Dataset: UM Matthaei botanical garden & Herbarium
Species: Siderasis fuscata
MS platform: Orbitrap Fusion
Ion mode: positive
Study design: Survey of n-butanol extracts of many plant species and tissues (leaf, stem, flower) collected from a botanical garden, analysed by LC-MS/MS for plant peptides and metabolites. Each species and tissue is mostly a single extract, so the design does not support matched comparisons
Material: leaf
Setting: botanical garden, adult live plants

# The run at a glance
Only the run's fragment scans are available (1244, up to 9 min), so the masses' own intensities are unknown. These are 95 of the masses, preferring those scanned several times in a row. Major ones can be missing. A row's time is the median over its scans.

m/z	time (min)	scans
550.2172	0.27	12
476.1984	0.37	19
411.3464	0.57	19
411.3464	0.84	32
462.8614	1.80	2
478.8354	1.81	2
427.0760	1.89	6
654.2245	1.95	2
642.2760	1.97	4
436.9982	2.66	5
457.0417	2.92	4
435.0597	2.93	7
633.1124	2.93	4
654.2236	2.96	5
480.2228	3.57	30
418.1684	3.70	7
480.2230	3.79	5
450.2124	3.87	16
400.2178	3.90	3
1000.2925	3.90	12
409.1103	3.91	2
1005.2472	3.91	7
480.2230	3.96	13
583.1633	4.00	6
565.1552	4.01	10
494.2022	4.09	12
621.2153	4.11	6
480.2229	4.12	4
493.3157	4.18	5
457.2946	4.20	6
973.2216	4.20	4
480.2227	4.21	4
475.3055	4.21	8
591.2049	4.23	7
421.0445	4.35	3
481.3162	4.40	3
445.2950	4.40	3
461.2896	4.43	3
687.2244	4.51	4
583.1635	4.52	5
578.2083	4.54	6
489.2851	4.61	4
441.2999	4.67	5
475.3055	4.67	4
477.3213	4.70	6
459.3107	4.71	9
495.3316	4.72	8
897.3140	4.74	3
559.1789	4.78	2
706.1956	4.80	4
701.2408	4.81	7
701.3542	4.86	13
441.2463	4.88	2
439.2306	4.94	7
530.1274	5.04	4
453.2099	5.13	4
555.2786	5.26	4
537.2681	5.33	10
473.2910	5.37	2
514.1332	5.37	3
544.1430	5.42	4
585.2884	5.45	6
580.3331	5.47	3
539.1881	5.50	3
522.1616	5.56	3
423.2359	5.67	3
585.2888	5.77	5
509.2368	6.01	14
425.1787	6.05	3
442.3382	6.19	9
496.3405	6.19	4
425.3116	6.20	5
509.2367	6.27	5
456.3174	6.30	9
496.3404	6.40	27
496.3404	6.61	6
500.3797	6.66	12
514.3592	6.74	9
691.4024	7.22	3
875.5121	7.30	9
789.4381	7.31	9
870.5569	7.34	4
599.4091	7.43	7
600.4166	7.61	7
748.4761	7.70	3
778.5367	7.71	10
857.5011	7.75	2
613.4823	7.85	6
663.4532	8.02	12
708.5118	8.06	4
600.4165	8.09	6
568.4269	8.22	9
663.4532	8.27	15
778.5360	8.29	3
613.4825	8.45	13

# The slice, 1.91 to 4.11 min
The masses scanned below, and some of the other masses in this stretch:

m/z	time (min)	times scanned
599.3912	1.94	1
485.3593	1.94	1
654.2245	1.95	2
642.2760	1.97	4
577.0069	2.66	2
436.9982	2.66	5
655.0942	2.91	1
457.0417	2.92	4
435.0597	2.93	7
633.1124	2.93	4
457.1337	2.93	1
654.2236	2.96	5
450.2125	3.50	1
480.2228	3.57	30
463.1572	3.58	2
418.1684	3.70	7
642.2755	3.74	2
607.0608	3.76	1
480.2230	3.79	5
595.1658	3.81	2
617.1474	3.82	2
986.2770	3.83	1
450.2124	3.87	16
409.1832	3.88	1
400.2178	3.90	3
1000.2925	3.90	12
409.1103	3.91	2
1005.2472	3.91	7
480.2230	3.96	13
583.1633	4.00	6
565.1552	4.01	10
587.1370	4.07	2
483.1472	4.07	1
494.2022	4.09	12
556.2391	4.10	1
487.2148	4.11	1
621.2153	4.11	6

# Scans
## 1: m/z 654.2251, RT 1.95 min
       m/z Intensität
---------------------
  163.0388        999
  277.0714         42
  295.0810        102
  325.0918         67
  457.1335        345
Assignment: Likely formula C26H36O18 ([M+NH4]+, ion C26H40NO18+).
Peaks:
  m/z 163.0388 C9H7O3+
  m/z 277.0714 C14H13O6+
  m/z 295.0810 C14H15O7+
  m/z 325.0918 C15H17O8+
  m/z 457.1335 C20H25O12+

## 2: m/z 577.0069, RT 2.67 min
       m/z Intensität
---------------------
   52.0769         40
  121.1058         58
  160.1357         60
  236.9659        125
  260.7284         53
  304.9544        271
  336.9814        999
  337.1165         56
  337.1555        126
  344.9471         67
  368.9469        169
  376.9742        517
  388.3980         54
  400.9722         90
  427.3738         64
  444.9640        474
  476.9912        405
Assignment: Reads as inorganic or metal-containing ion.

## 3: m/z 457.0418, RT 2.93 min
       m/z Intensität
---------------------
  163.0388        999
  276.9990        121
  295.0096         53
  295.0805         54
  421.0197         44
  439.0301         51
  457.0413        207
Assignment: Likely formula C16H18O12S ([M+Na]+, ion C16H18NaO12S+).
Peaks:
  m/z 163.0388 C9H7O3+
  m/z 276.9990 C7H10NaO8S+
  m/z 439.0301 C16H16NaO11S+ (loss of H2O)
  m/z 457.0413 precursor

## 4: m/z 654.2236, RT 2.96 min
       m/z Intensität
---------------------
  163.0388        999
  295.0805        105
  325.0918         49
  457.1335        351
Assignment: Likely formula C26H36O18 ([M+NH4]+, ion C26H40NO18+).
Peaks:
  m/z 163.0388 C9H7O3+
  m/z 295.0805 C14H15O7+
  m/z 325.0918 C15H17O8+
  m/z 457.1335 C20H25O12+

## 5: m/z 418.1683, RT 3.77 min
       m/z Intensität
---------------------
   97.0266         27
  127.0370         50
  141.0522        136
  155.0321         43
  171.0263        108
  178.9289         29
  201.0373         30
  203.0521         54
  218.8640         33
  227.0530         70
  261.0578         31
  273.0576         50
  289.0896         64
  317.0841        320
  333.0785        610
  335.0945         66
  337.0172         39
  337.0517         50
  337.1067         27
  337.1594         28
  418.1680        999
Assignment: Tentative formulas, best first: C16H29NNaO10+ 0.22. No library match.

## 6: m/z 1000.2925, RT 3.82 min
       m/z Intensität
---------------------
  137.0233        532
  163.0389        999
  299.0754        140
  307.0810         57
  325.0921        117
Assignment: Ion formula probably C43H54NO26+.
Peaks:
  m/z 137.0233 C7H5O3+
  m/z 163.0389 C9H7O3+
  m/z 299.0754 C13H15O8+
  m/z 307.0810 C15H15O7+
  m/z 325.0921 C15H17O8+

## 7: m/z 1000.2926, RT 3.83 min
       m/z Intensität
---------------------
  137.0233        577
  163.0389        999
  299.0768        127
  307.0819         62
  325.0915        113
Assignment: Ion formula probably C43H54NO26+.
Peaks:
  m/z 137.0233 C7H5O3+
  m/z 163.0389 C9H7O3+
  m/z 299.0768 C13H15O8+
  m/z 307.0819 C15H15O7+
  m/z 325.0915 C15H17O8+

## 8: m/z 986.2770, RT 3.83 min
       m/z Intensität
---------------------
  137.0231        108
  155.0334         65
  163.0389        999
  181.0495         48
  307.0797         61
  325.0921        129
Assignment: Ion formula probably C42H52NO26+.
Peaks:
  m/z 137.0231 C7H5O3+
  m/z 155.0334 C7H7O4+
  m/z 163.0389 C9H7O3+
  m/z 181.0495 C9H9O4+
  m/z 325.0921 C15H17O8+

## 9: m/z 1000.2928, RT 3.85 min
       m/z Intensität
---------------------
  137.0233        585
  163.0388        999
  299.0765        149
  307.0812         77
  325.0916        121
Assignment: Ion formula probably C43H54NO26+.
Peaks:
  m/z 137.0233 C7H5O3+
  m/z 163.0388 C9H7O3+
  m/z 299.0765 C13H15O8+
  m/z 307.0812 C15H15O7+
  m/z 325.0916 C15H17O8+

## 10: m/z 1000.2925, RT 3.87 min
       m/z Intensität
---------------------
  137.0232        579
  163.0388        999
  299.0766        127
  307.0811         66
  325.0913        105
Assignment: Ion formula probably C43H54NO26+.
Peaks:
  m/z 137.0232 C7H5O3+
  m/z 163.0388 C9H7O3+
  m/z 299.0766 C13H15O8+
  m/z 307.0811 C15H15O7+
  m/z 325.0913 C15H17O8+

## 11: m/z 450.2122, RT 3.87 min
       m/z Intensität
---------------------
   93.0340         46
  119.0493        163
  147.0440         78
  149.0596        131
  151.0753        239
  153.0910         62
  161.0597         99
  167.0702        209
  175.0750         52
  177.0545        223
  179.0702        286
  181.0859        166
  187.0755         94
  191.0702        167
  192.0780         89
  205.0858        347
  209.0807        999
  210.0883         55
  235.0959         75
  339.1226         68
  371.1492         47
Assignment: Composition C23H32NO8+; not identified further.
Peaks:
  m/z 93.0340 C6H5O+
  m/z 119.0493 C8H7O+
  m/z 147.0440 C9H7O2+
  m/z 149.0596 C9H9O2+
  m/z 151.0753 C9H11O2+
  m/z 153.0910 C9H13O2+
  m/z 161.0597 C10H9O2+
  m/z 167.0702 C9H11O3+
  m/z 175.0750 C11H11O2+
  m/z 177.0545 C10H9O3+
  m/z 179.0702 C10H11O3+
  m/z 181.0859 C10H13O3+
  m/z 187.0755 C12H11O2+
  m/z 191.0702 C11H11O3+
  m/z 205.0858 C12H13O3+
  m/z 209.0807 C11H13O4+
  m/z 235.0959 C13H15O4+
  m/z 339.1226 C20H19O5+
  m/z 371.1492 C21H23O6+

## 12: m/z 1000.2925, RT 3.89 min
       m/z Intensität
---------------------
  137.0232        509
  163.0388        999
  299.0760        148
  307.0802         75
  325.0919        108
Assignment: Ion formula probably C43H54NO26+.
Peaks:
  m/z 137.0232 C7H5O3+
  m/z 163.0388 C9H7O3+
  m/z 299.0760 C13H15O8+
  m/z 307.0802 C15H15O7+
  m/z 325.0919 C15H17O8+

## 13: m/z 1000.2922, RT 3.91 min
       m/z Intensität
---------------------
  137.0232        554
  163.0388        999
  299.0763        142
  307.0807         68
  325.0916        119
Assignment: Ion formula probably C43H54NO26+.
Peaks:
  m/z 137.0232 C7H5O3+
  m/z 163.0388 C9H7O3+
  m/z 299.0763 C13H15O8+
  m/z 307.0807 C15H15O7+
  m/z 325.0916 C15H17O8+

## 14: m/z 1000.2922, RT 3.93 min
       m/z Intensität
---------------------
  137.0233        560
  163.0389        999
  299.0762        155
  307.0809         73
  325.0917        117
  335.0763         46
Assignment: Ion formula probably C43H54NO26+.
Peaks:
  m/z 137.0233 C7H5O3+
  m/z 163.0389 C9H7O3+
  m/z 299.0762 C13H15O8+
  m/z 307.0809 C15H15O7+
  m/z 325.0917 C15H17O8+
  m/z 335.0763 C16H15O8+

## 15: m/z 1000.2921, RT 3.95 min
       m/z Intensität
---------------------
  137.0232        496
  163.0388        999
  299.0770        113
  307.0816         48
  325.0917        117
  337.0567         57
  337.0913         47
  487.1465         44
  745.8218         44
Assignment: Ion formula probably C43H54NO26+.
Peaks:
  m/z 137.0232 C7H5O3+
  m/z 163.0388 C9H7O3+
  m/z 299.0770 C13H15O8+
  m/z 307.0816 C15H15O7+
  m/z 325.0917 C15H17O8+
  m/z 337.0567 C15H13O9+
  m/z 337.0913 C16H17O8+

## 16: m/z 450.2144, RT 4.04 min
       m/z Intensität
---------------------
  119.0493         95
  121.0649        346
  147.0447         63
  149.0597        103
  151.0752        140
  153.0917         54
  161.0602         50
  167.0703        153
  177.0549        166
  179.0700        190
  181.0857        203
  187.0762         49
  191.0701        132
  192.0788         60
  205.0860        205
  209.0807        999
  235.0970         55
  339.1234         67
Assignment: Composition C23H32NO8+; not identified further.
Peaks:
  m/z 119.0493 C8H7O+
  m/z 121.0649 C8H9O+
  m/z 147.0447 C9H7O2+
  m/z 149.0597 C9H9O2+
  m/z 151.0752 C9H11O2+
  m/z 153.0917 C9H13O2+
  m/z 161.0602 C10H9O2+
  m/z 167.0703 C9H11O3+
  m/z 177.0549 C10H9O3+
  m/z 179.0700 C10H11O3+
  m/z 181.0857 C10H13O3+
  m/z 187.0762 C12H11O2+
  m/z 191.0701 C11H11O3+
  m/z 205.0860 C12H13O3+
  m/z 209.0807 C11H13O4+
  m/z 235.0970 C13H15O4+
  m/z 339.1234 C20H19O5+

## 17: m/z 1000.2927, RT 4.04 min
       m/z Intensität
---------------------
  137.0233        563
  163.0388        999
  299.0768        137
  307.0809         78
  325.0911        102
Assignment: Ion formula probably C43H54NO26+.
Peaks:
  m/z 137.0233 C7H5O3+
  m/z 163.0388 C9H7O3+
  m/z 299.0768 C13H15O8+
  m/z 307.0809 C15H15O7+
  m/z 325.0911 C15H17O8+

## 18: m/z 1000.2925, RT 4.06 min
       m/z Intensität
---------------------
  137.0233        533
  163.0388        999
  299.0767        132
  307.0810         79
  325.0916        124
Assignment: Ion formula probably C43H54NO26+.
Peaks:
  m/z 137.0233 C7H5O3+
  m/z 163.0388 C9H7O3+
  m/z 299.0767 C13H15O8+
  m/z 307.0810 C15H15O7+
  m/z 325.0916 C15H17O8+

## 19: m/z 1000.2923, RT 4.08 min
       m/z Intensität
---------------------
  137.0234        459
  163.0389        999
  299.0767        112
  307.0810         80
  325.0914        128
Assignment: Ion formula probably C43H54NO26+.
Peaks:
  m/z 137.0234 C7H5O3+
  m/z 163.0389 C9H7O3+
  m/z 299.0767 C13H15O8+
  m/z 307.0810 C15H15O7+
  m/z 325.0914 C15H17O8+

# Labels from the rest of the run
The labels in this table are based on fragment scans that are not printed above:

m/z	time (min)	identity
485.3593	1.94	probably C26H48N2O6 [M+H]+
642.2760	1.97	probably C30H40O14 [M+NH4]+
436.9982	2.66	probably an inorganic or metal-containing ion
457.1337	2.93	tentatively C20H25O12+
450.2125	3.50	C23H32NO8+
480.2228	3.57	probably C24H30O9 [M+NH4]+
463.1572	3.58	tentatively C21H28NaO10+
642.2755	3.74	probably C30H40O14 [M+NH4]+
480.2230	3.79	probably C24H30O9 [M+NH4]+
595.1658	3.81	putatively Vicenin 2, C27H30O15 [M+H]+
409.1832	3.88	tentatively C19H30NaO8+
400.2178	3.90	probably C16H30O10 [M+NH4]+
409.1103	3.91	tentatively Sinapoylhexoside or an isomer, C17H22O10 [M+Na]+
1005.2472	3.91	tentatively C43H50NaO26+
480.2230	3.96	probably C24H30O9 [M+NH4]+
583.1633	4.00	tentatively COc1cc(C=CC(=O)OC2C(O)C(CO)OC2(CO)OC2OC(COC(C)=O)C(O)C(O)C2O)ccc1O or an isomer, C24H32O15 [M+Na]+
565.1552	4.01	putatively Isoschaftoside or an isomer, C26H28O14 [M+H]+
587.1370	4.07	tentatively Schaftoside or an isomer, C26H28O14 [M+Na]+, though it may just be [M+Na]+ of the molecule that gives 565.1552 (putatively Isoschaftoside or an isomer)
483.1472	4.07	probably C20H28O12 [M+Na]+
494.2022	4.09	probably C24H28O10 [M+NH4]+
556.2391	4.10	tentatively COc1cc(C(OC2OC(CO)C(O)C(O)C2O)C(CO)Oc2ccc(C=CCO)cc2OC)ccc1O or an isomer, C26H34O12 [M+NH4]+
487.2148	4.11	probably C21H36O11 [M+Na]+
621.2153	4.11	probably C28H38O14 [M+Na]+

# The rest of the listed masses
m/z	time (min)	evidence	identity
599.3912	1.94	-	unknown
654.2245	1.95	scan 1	probably C26H36O18 [M+NH4]+
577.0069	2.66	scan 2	probably an inorganic or metal-containing ion
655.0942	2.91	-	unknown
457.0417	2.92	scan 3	probably C16H18O12S [M+Na]+
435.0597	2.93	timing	probably [M+H]+ of the molecule that gives 457.0417 (C16H18O12S)
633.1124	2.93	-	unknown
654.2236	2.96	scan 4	probably C26H36O18 [M+NH4]+
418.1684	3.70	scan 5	unknown
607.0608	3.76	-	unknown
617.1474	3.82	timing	probably [M+Na]+ of the molecule that gives 595.1658 (putatively Vicenin 2)
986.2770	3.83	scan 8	tentatively C42H52NO26+
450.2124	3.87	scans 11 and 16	C23H32NO8+
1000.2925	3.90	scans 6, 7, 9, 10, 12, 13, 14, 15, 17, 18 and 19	tentatively C43H54NO26+

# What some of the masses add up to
- At 2.92 min, 2 masses probably come from one molecule, C16H18O12S: 457.0417 [M+Na]+ and 435.0597 [M+H]+.
- At 3.81 min, 2 masses probably come from one molecule, putatively Vicenin 2 (C27H30O15): 595.1658 [M+H]+ and 617.1474 [M+Na]+.